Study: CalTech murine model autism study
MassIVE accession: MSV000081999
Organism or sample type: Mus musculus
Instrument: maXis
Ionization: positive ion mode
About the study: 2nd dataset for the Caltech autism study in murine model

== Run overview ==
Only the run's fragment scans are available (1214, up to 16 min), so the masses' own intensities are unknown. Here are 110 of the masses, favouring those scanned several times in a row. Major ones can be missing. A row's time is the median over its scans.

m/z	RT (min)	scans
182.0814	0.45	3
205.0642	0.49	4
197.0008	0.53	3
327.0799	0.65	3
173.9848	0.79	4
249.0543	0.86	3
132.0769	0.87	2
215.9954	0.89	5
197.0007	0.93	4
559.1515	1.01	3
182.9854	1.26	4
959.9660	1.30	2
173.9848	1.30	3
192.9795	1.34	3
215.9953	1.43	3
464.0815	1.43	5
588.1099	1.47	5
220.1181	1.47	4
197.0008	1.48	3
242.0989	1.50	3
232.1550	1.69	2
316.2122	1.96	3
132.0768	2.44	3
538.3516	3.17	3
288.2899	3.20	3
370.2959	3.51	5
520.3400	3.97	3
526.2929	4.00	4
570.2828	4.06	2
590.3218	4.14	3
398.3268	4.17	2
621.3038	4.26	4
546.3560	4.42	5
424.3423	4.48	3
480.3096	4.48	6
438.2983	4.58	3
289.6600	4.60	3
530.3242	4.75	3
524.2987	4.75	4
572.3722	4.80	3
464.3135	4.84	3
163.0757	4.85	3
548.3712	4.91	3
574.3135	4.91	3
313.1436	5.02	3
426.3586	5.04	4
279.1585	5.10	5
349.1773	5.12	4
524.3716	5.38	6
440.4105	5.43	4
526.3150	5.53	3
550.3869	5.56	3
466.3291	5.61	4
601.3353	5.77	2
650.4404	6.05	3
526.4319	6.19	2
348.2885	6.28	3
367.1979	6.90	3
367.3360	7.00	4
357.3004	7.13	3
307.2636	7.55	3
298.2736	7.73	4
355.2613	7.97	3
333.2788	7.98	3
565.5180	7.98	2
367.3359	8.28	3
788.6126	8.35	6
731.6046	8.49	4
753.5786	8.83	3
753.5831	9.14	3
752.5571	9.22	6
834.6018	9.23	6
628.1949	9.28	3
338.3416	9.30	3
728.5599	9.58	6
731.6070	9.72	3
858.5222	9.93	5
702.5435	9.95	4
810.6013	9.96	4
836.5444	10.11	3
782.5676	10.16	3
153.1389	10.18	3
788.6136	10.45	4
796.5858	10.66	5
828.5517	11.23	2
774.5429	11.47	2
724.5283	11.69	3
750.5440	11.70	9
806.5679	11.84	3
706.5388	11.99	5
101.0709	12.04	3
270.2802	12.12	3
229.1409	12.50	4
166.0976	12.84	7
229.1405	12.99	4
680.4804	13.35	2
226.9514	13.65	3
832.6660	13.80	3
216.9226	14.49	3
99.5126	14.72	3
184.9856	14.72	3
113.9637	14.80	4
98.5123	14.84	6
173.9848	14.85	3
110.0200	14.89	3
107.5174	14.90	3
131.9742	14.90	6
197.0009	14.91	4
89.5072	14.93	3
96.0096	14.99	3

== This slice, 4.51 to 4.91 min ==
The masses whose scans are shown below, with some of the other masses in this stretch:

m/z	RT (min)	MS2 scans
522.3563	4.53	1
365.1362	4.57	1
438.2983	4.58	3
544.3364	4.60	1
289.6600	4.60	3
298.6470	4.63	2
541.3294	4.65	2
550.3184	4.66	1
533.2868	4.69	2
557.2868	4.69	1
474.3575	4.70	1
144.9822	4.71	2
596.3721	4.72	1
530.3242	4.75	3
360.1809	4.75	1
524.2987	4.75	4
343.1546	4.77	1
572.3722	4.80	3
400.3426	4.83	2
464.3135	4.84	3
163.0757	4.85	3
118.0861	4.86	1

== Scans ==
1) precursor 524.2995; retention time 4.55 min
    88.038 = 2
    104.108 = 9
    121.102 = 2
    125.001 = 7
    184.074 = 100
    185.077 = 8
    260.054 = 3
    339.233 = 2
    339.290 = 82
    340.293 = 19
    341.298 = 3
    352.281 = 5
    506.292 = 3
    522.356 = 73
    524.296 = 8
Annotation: Likely formula C24H46NO9P ([M+H]+, ion C24H47NO9P+). This scan alone may not settle the call.
Peaks: 524.296: C24H47NO9P+ precursor | 339.290: C21H39O3+ | 184.074: C5H15NO4P+ | 104.108: C5H14NO+

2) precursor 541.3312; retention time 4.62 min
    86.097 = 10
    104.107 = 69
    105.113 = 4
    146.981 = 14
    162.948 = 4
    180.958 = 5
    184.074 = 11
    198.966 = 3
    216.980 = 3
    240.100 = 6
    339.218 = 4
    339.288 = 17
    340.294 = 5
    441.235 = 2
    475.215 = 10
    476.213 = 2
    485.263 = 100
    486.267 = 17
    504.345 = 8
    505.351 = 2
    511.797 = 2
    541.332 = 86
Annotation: Fragments with one fitting formula: 104.107 C5H14NO+, 86.097 C5H12N+. No formula scored well. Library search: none.

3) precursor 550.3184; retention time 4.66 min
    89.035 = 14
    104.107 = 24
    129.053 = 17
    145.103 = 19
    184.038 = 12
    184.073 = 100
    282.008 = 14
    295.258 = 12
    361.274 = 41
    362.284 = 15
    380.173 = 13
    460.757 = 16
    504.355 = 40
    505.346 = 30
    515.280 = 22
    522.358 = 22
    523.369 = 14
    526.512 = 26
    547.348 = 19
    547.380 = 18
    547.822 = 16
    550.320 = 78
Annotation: Losses from the precursor: H2O + NH3 to 515.280. Fragments with one fitting formula: 104.107 C5H14NO+. No formula scored well. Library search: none.

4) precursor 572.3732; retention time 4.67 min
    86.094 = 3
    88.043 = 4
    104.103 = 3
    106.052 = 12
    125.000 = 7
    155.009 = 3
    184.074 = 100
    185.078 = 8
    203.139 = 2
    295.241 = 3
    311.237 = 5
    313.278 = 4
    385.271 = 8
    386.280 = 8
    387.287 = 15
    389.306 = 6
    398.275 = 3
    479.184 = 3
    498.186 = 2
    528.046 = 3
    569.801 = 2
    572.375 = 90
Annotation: A weak lead: LPC 22:4, C30H54NO7P, [M+H]+. This scan alone may not settle the call.
Peaks: 572.375: C30H55NO7P+ precursor | 389.306: C25H41O3+ | 385.271: C18H42O6P+ | 311.237: C22H31O+ | 184.074: C5H15NO4P+ | 125.000: C2H6O4P+

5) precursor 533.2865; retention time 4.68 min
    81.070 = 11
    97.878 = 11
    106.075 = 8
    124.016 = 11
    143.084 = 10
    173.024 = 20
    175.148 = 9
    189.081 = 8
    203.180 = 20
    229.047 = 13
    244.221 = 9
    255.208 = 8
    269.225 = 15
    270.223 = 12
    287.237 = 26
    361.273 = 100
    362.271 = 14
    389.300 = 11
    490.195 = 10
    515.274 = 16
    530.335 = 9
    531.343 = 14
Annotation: A weak lead: LPG 20:4, C26H45O9P, [M+H]+.
Peaks: 361.273: C23H37O3+ | 287.237: C20H31O+ | 229.047: C6H14O7P+ | 203.180: C15H23+ | 175.148: C13H19+ | 124.016: C6H4O3+• | 81.070: C6H9+

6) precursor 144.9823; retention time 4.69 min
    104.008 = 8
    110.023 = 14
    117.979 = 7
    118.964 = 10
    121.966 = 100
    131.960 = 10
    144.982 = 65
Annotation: Reads as inorganic or metal-containing ion.

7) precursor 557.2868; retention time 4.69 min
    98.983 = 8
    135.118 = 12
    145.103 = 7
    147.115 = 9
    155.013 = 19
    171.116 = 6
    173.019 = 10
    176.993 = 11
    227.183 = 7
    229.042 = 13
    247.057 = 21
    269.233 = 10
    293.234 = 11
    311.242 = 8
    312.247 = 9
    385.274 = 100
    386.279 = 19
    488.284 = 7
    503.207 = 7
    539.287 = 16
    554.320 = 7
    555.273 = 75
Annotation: A weak lead: LPG 22:6, C28H45O9P, [M+H]+.
Peaks: 293.234: C15H33O5+ | 247.057: C6H16O8P+ | 135.118: C10H15+

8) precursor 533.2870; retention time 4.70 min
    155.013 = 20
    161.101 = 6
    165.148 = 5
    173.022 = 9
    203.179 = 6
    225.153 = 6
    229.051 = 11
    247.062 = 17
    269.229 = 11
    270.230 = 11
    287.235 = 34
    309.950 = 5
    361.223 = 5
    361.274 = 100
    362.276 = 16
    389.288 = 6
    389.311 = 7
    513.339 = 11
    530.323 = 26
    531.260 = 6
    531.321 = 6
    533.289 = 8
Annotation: Probably LPG 20:4, C26H45O9P, as [M+H]+.
Peaks: 533.289: C26H46O9P+ precursor | 361.274: C23H37O3+ | 229.051: C13H9O4+ | 203.179: C15H23+ | 173.022: C3H10O6P+

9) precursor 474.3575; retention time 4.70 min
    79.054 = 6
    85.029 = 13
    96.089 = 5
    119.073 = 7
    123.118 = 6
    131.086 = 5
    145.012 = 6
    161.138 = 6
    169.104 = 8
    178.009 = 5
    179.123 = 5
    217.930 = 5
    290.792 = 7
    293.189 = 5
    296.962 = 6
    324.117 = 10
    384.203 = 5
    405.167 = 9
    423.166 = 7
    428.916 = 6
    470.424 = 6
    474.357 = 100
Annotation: Ion formula probably C29H48NO4+.

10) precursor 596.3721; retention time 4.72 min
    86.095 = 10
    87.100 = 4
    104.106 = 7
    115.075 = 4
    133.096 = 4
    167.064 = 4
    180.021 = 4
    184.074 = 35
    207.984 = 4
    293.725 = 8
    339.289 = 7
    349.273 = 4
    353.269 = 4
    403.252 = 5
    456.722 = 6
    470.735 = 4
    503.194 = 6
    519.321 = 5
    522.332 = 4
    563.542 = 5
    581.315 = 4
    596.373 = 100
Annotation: lysophosphatidylcholine; LPC 24:6; C32H54NO7P; [M+H]+.
Peaks: 596.373: C32H55NO7P+ precursor | 353.269: C21H37O4+ | 349.273: C22H37O3+ | 339.289: C21H39O3+ | 184.074: C5H15NO4P+ | 115.075: C6H11O2+ | 104.106: C5H14NO+

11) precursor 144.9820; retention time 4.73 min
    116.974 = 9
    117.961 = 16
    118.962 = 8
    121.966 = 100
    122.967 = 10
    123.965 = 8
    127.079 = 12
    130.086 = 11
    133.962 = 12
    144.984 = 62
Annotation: Reads as inorganic or metal-containing ion.

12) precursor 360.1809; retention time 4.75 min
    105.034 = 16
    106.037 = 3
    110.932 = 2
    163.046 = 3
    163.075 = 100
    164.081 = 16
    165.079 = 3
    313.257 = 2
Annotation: Composition C20H26NO5+; not identified further. This ion alone may not settle the call.
Peaks: 163.075: C10H11O2+ | 105.034: C7H5O+

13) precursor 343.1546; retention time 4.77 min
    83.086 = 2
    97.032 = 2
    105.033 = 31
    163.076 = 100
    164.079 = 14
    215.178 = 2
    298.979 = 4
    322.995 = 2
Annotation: [M+H]+ of C20H22O5; probably Di(propylene glycol) dibenzoate, CC(COCC(C)OC(=O)c1ccccc1)OC(=O)c1ccccc1 or a near isomer.
Peaks: 163.076: C10H11O2+ | 105.033: C7H5O+
Structure candidates for C20H22O5 [M+H]+, most likely first: Di(propylene glycol) dibenzoate, CC(COCC(C)OC(=O)c1ccccc1)OC(=O)c1ccccc1 (0.30) | 2-(2-benzoyloxypropoxy)propyl benzoate, CC(COC(=O)c1ccccc1)OCC(C)OC(=O)c1ccccc1 (0.11) | 3-(3-benzoyloxypropoxy)propyl benzoate, O=C(OCCCOCCCOC(=O)c1ccccc1)c1ccccc1 (0.10) | 2-(1-benzoyloxypropan-2-yloxy)propyl benzoate, CC(COC(=O)c1ccccc1)OC(C)COC(=O)c1ccccc1 (0.09) | none of these (0.40)

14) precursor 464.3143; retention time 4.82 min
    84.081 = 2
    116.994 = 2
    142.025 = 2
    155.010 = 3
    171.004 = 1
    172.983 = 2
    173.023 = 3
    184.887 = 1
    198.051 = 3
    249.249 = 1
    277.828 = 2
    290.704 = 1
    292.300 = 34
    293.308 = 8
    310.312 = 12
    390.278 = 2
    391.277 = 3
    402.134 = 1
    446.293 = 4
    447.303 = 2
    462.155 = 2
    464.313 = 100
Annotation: Probably LPE O-18:2, C23H46NO6P, as [M+H]+.
Peaks: 464.313: C23H47NO6P+ precursor | 390.278: C20H41NO4P+ (C3H6O2 lost) | 310.312: C20H40NO+ | 292.300: C20H38N+ | 155.010: C3H8O5P+ | 84.081: C5H10N+

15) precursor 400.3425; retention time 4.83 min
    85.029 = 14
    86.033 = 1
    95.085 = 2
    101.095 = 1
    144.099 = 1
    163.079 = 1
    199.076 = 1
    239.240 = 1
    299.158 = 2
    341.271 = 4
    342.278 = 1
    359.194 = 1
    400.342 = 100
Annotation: Composition C23H46NO4+; not identified further.
Peaks: 400.342: C23H46NO4+ precursor | 341.271: C20H37O4+ (C3H9N lost) | 95.085: C7H11+ | 85.029: C4H5O2+

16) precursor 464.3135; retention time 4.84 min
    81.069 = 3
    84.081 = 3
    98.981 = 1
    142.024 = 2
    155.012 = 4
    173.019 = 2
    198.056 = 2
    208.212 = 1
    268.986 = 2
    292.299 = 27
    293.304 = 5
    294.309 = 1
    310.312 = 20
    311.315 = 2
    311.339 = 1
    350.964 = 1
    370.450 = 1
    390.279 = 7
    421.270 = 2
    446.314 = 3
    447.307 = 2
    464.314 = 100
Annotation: Probably LPE O-18:2, C23H46NO6P, as [M+H]+.
Peaks: 464.314: C23H47NO6P+ precursor | 421.270: C21H42O6P+ (C2H5N lost) | 390.279: C20H41NO4P+ (C3H6O2 lost) | 310.312: C20H40NO+ | 292.299: C20H38N+ | 84.081: C5H10N+ | 81.069: C6H9+

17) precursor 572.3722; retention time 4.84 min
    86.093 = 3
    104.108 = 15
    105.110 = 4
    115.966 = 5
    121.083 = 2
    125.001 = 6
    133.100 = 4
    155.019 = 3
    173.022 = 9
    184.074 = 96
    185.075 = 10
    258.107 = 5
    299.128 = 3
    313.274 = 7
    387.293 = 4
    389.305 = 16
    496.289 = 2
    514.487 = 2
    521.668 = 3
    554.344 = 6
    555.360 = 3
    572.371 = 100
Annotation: lysophosphatidylcholine; LPC 22:4; C30H54NO7P; [M+H]+.
Peaks: 572.371: C30H55NO7P+ precursor | 389.305: C25H41O3+ | 313.274: C19H37O3+ | 184.074: C5H15NO4P+ | 125.001: C2H6O4P+

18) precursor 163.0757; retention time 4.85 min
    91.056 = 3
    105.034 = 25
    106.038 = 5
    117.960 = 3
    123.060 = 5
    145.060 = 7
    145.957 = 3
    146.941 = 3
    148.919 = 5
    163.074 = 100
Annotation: Likely formula C10H10O2 ([M+H]+, ion C10H11O2+).

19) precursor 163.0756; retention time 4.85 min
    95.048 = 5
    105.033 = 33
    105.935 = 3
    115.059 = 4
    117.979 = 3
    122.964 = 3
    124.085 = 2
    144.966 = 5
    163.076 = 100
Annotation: Likely formula C10H10O2 ([M+H]+, ion C10H11O2+).

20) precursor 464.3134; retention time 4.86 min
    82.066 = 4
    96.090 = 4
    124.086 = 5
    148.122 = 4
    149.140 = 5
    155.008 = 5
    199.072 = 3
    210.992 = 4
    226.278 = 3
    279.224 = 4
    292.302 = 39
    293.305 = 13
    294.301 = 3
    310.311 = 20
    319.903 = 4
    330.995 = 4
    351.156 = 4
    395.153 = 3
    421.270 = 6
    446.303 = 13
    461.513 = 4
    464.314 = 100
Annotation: A weak lead: LPE O-18:2, C23H46NO6P, [M+H]+.
Peaks: 464.314: C23H47NO6P+ precursor | 446.303: C23H45NO5P+ (H2O lost) | 421.270: C21H42O6P+ (C2H5N lost) | 310.311: C20H40NO+ | 292.302: C20H38N+ | 82.066: C5H8N+

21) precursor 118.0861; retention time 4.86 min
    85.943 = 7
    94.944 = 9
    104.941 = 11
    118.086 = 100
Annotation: Composition C5H12NO2+; not identified further.

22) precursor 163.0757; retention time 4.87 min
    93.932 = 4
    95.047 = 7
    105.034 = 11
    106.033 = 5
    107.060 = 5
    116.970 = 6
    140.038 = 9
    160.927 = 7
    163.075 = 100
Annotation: Likely formula C10H10O2 ([M+H]+, ion C10H11O2+).

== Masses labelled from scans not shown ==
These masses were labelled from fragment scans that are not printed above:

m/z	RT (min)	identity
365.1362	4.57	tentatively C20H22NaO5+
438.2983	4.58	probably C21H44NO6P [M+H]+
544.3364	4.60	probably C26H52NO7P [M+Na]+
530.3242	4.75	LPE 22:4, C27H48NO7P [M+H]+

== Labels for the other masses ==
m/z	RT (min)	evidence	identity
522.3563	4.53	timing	probably [M+H]+ of the molecule that gives 544.3364 (C26H52NO7P)
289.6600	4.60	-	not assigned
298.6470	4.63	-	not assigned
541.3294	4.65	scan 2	not assigned
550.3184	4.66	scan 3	not assigned
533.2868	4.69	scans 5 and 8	likely LPG 20:4, C26H45O9P [M+H]+
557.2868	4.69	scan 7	tentatively LPG 22:6, C28H45O9P [M+H]+
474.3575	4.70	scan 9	tentatively C29H48NO4+
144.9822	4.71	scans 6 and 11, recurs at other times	probably an inorganic or metal-containing ion (perhaps background, or a peak's tail)
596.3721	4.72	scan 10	LPC 24:6, C32H54NO7P [M+H]+
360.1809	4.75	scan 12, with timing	probably [M+NH4]+ of the molecule that gives 343.1546 (likely Di(propylene glycol) dibenzoate or an isomer), usually a lab contaminant
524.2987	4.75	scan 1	probably C24H46NO9P [M+H]+
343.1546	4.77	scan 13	likely Di(propylene glycol) dibenzoate or an isomer, C20H22O5 [M+H]+, usually a lab contaminant
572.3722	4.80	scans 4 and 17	LPC 22:4, C30H54NO7P [M+H]+
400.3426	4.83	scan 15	C23H46NO4+
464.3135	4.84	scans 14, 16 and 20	likely LPE O-18:2, C23H46NO6P [M+H]+
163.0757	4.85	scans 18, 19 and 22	probably C10H10O2 [M+H]+
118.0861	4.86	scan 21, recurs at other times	probably C5H12NO2+ (perhaps background, or a peak's tail)

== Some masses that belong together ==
- At 4.60 min, 2 masses probably come from one molecule, C26H52NO7P: 544.3364 [M+Na]+ and 522.3563 [M+H]+.
- At 4.77 min, 2 masses probably come from one molecule, likely Di(propylene glycol) dibenzoate or an isomer (C20H22O5), usually a lab contaminant: 343.1546 [M+H]+ and 360.1809 [M+NH4]+.